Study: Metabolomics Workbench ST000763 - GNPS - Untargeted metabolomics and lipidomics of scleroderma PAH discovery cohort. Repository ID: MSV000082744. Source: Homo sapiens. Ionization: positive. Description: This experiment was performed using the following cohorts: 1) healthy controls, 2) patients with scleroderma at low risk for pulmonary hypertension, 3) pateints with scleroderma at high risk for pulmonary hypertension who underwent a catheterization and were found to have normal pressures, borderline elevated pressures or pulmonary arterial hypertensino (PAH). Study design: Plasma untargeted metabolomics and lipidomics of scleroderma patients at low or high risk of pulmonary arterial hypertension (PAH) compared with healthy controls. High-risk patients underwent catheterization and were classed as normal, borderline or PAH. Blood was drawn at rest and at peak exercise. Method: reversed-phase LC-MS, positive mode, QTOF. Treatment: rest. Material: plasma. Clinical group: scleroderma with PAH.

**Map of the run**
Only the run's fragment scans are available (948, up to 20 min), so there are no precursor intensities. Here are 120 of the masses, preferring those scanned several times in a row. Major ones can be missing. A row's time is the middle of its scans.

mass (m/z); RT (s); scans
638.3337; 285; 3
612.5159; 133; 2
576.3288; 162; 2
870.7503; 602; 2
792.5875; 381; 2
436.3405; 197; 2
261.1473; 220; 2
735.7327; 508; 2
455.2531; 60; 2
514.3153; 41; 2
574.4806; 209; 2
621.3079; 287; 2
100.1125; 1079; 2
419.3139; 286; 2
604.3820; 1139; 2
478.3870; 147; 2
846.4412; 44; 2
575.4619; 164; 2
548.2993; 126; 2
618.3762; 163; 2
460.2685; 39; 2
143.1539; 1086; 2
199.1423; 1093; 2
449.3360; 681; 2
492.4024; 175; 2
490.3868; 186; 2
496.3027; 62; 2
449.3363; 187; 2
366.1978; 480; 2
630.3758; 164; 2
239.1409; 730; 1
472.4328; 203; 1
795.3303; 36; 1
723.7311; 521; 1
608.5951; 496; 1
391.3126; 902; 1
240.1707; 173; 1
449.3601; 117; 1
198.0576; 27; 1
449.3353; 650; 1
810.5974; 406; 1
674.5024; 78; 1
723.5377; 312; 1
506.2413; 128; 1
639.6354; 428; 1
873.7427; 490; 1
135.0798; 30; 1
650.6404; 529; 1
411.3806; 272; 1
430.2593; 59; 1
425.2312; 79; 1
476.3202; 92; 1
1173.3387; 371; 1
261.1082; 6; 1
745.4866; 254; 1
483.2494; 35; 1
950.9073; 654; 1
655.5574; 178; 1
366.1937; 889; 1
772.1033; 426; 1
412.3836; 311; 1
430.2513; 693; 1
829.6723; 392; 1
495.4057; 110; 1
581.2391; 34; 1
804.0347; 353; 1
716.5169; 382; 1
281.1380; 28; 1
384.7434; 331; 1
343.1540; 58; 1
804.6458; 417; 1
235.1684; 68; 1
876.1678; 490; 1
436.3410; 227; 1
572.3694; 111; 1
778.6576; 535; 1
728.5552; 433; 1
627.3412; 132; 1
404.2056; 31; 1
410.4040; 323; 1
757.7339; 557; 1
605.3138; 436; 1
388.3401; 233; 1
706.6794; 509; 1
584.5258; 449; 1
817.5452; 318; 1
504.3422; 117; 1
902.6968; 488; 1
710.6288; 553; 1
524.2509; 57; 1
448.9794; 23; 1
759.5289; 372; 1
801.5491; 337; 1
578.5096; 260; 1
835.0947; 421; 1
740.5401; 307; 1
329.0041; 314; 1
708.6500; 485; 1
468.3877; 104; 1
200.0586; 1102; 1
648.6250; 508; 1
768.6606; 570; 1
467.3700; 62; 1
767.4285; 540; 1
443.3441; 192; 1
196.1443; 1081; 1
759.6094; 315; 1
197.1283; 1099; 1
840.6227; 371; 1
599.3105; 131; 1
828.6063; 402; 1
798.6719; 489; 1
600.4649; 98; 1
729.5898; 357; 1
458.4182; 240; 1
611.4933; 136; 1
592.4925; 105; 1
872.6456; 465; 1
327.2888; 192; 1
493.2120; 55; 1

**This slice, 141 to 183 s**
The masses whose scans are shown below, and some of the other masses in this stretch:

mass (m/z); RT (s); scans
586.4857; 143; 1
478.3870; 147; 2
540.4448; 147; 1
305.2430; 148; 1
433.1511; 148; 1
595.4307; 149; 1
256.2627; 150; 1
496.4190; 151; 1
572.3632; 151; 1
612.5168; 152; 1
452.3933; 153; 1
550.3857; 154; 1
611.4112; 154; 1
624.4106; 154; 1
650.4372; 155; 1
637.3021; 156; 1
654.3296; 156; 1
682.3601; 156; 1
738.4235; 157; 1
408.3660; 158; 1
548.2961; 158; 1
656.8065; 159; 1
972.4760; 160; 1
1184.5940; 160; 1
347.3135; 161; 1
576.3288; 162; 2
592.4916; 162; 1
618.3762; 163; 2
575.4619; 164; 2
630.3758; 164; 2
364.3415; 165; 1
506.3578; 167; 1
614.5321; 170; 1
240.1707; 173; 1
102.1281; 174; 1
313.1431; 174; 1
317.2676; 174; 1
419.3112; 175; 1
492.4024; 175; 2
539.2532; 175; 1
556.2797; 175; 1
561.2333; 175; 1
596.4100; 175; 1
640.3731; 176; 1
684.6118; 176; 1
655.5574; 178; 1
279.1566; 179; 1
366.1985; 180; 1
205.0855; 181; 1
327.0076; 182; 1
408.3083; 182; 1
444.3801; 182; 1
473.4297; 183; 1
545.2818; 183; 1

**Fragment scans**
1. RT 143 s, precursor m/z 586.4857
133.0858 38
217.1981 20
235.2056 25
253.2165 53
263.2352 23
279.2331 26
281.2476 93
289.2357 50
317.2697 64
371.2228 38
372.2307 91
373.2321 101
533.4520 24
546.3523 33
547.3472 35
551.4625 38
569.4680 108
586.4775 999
Formula: undetermined. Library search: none.

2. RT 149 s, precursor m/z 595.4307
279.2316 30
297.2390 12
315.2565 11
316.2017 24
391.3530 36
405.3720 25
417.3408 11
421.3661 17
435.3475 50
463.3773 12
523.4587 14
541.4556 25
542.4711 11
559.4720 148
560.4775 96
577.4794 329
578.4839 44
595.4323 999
Best ion formula, uncertain: C36H60NaO5+. Another ion of the same compound would help confirm this.

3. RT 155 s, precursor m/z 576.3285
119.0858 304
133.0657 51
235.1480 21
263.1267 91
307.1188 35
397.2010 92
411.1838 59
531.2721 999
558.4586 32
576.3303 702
Precursor loses C2H7N to 531.2721. By mass alone: 119.0858 C9H11+. Formula: undetermined. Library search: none.

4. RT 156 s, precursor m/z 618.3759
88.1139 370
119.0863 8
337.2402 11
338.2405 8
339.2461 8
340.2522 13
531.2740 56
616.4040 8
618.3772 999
Best ion formula, uncertain: C29H58NNaO9P+. Another ion of the same compound would help confirm this.

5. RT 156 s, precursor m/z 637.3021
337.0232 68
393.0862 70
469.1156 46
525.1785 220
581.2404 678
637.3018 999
Precursor loses C4H8 to 581.2404. Best ion formula, uncertain: C33H51O8P2+. Another ion of the same compound would help confirm this. Confidence 0.76.

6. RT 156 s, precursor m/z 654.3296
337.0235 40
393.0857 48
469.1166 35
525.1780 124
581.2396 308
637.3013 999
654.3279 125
[M+NH4]+ of C33H50O8P2; best candidate, uncertain: CC(C)(C)c1ccc(OP2(=O)OCC3(CO2)COP(=O)(Oc2ccc(C(C)(C)C)cc2C(C)(C)C)OC3)c(C(C)(C)C)c1. Confidence 0.63.
Candidates for C33H50O8P2 [M+NH4]+, with the chance of each:
  CC(C)(C)c1ccc(OP2(=O)OCC3(CO2)COP(=O)(Oc2ccc(C(C)(C)C)cc2C(C)(C)C)OC3)c(C(C)(C)C)c1: 0.63
  none of these: 0.37

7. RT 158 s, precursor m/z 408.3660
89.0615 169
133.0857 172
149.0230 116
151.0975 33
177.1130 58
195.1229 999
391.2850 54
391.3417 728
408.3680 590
Precursor loses NH3 to 391.3417. Tentatively 2-[2-[2-(2-tetradecoxyethoxy)ethoxy]ethoxy]ethanol, CCCCCCCCCCCCCCOCCOCCOCCOCCO or a related isomer (C22H46O5, [M+NH4]+). Confidence 0.51. Likely class: Organooxygen compounds.

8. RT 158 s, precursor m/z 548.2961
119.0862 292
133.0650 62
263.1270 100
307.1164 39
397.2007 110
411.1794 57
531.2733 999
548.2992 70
Precursor loses NH3 to 531.2733. C33H42NO6+; most likely C33H38O6 as [M+NH4]+. No structure assigned. Confidence 0.90.

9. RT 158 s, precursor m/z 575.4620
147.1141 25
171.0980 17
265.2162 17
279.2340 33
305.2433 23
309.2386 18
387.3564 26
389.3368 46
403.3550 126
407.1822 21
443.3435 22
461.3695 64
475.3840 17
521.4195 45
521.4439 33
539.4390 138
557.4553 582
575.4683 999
Precursor loses H2O to 557.4553. Best ion formula, uncertain: C36H63O5+. This scan alone may not settle the call. Confidence 0.86.

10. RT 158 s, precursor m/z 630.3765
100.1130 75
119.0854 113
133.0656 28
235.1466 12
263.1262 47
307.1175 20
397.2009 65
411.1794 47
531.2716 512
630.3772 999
By mass alone: 119.0854 C9H11+, 100.1130 C6H14N+. Tentative formulas, best first: C39H52NO6+ 0.18; C32H57NO9P+ 0.09. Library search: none.

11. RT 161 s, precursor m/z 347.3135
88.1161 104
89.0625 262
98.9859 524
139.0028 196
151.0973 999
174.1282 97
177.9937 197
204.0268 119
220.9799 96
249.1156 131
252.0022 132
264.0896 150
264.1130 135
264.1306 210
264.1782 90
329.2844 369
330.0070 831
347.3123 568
Ion formula C20H43O4+; adduct and structure open. This scan alone may not settle the call.

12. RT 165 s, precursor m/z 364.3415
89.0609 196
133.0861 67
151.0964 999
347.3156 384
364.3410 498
Precursor loses NH3 to 347.3156. [M+NH4]+ of C20H42O4; probably 2-[2-(2-tetradecoxyethoxy)ethoxy]ethanol, CCCCCCCCCCCCCCOCCOCCOCCO or a near isomer. Confidence 0.72. Likely class: Organooxygen compounds.

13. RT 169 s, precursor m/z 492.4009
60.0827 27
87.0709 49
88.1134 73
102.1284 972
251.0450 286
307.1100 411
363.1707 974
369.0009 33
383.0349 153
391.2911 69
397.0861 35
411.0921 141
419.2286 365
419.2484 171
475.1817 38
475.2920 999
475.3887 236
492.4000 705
Ion formula C28H55NNaO4+; adduct and structure open. Another ion of the same compound would help confirm this. Much of the strong signal is not assigned to this ion.

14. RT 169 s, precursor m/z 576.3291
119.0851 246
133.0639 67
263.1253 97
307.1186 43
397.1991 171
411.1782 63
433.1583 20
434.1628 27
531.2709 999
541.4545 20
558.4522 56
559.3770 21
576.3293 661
Precursor loses C2H7N to 531.2709. By mass alone: 119.0851 C9H11+. Formula: undetermined. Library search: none.

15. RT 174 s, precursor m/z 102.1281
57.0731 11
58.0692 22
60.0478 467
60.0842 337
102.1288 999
Best ion formula, uncertain: C6H16N+.

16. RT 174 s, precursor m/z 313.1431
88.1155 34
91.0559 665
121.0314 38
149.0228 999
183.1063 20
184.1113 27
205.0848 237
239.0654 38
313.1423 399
[M+H]+ of C19H20O4; probably Benzyl butyl phthalate, CCCCOC(=O)c1ccccc1C(=O)OCc1ccccc1 or a near isomer. Confidence 0.80. Likely class: Benzene and substituted derivatives. This scan alone may not settle the call.

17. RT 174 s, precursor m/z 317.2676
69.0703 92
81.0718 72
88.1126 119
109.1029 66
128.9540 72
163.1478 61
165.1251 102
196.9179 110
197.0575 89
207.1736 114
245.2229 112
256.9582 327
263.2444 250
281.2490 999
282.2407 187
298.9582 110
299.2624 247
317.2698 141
Precursor loses 2 H2O to 281.2490. C18H37O4+; most likely C18H36O4 as [M+H]+. No structure assigned.

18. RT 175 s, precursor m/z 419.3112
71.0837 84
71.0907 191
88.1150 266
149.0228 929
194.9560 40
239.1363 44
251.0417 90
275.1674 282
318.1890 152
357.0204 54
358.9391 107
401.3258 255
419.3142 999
Best ion formula, uncertain: C26H43O4+. This scan alone may not settle the call.

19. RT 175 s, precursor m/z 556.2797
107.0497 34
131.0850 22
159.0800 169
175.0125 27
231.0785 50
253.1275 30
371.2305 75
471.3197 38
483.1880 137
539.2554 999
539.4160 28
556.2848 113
Precursor loses NH3 to 539.2554. Tentative formulas, best first: C31H37F3N3O3+ 0.14. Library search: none.

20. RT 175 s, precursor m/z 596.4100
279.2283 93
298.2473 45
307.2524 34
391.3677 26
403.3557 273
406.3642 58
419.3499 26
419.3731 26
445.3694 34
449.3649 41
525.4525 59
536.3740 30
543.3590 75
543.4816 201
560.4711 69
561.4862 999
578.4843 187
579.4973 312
Best ion formula, uncertain: C33H58NO8+. This scan alone may not settle the call. Much of the strong signal is not assigned to this ion.

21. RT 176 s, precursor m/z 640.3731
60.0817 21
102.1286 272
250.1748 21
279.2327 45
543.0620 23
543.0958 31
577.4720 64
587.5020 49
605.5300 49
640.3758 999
By mass alone: 102.1286 C6H16N+, 60.0817 C3H10N+. Formula: undetermined. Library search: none.

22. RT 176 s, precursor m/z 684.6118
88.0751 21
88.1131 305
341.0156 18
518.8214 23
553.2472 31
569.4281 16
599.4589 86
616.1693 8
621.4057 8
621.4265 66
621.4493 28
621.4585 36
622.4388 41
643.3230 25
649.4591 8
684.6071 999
By mass alone: 88.1131 C5H14N+, 88.0751 C4H10NO+. Formula: undetermined. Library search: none.

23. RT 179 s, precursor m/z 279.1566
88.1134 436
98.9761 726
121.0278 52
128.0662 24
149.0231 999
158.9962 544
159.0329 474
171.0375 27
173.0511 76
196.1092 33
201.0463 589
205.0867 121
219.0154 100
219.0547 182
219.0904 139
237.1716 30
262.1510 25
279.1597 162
Likely calcium adduct ion: CaC10H27N2O4+. Confidence 0.73.

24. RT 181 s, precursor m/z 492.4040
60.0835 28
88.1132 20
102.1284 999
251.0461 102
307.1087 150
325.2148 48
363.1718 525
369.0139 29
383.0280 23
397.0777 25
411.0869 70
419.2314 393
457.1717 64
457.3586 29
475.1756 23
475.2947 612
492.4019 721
Best ion formula, uncertain: C30H54NO4+. This spectrum alone may not be enough to confirm it.

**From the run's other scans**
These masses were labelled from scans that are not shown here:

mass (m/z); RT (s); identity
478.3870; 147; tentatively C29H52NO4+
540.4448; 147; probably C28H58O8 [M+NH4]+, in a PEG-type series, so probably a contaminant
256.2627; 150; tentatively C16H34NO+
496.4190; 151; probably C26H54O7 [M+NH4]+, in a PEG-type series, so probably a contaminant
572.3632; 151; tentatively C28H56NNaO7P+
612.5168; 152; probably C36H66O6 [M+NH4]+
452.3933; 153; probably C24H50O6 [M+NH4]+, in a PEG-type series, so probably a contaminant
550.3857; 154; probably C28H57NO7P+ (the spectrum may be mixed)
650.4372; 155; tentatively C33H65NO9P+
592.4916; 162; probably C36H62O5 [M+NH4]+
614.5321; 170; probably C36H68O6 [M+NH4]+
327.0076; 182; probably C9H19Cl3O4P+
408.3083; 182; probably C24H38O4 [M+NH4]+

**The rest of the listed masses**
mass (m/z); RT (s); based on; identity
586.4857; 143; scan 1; unlabelled
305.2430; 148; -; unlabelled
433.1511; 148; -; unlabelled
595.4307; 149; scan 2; tentatively C36H60NaO5+
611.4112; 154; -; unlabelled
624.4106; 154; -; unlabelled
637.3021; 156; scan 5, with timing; probably [M+H]+ of the molecule that gives 654.3296 (C33H50O8P2), usually a lab contaminant
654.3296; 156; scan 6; tentatively CC(C)(C)c1ccc(OP2(=O)OCC3(CO2)COP(=O)(Oc2ccc(C(C)(C)C)cc2C(C)(C)C)OC3)c(C(C)(C)C)c1, C33H50O8P2 [M+NH4]+, usually a lab contaminant
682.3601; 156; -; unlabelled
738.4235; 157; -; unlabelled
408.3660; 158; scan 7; tentatively 2-[2-[2-(2-tetradecoxyethoxy)ethoxy]ethoxy]ethanol or an isomer, C22H46O5 [M+NH4]+, usually a lab contaminant
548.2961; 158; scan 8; probably C33H38O6 [M+NH4]+
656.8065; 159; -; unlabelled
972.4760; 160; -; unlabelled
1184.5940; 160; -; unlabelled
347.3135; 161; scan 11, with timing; probably [M+H]+ of the molecule that gives 364.3415 (likely 2-[2-(2-tetradecoxyethoxy)ethoxy]ethanol or an isomer), usually a lab contaminant
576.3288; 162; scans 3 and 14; unlabelled
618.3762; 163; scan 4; tentatively C29H58NNaO9P+
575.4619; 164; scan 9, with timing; probably [M+H]+ of the molecule that gives 592.4916 (C36H62O5)
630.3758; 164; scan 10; unlabelled
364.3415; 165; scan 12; likely 2-[2-(2-tetradecoxyethoxy)ethoxy]ethanol or an isomer, C20H42O4 [M+NH4]+, usually a lab contaminant
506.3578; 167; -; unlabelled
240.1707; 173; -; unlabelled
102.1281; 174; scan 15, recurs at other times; tentatively C6H16N+ (perhaps background, or a peak's tail)
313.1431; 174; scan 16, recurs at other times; likely Benzyl butyl phthalate or an isomer, C19H20O4 [M+H]+, usually a lab contaminant (perhaps background, or a peak's tail)
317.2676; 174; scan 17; probably C18H36O4 [M+H]+
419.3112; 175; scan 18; tentatively C26H43O4+
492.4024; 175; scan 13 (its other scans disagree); probably C28H55NNaO4+ (the spectrum may be mixed)
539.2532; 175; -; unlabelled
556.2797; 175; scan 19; unlabelled
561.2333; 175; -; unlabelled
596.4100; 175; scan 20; tentatively C33H58NO8+ (the spectrum may be mixed)
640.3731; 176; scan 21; unlabelled
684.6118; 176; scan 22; unlabelled
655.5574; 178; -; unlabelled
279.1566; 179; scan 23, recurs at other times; probably a calcium adduct ion (perhaps background, or a peak's tail)
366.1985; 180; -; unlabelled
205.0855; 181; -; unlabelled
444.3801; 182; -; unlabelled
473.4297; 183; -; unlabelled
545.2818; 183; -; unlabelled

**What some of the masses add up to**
- At 156 s, 2 masses probably come from one molecule, tentatively CC(C)(C)c1ccc(OP2(=O)OCC3(CO2)COP(=O)(Oc2ccc(C(C)(C)C)cc2C(C)(C)C)OC3)c(C(C)(C)C)c1 (C33H50O8P2), usually a lab contaminant: 654.3296 [M+NH4]+ and 637.3021 [M+H]+.
- At 162 s, 2 masses probably come from one molecule, C36H62O5: 592.4916 [M+NH4]+ and 575.4619 [M+H]+.
- At 165 s, 2 masses probably come from one molecule, likely 2-[2-(2-tetradecoxyethoxy)ethoxy]ethanol or an isomer (C20H42O4), usually a lab contaminant: 364.3415 [M+NH4]+ and 347.3135 [M+H]+.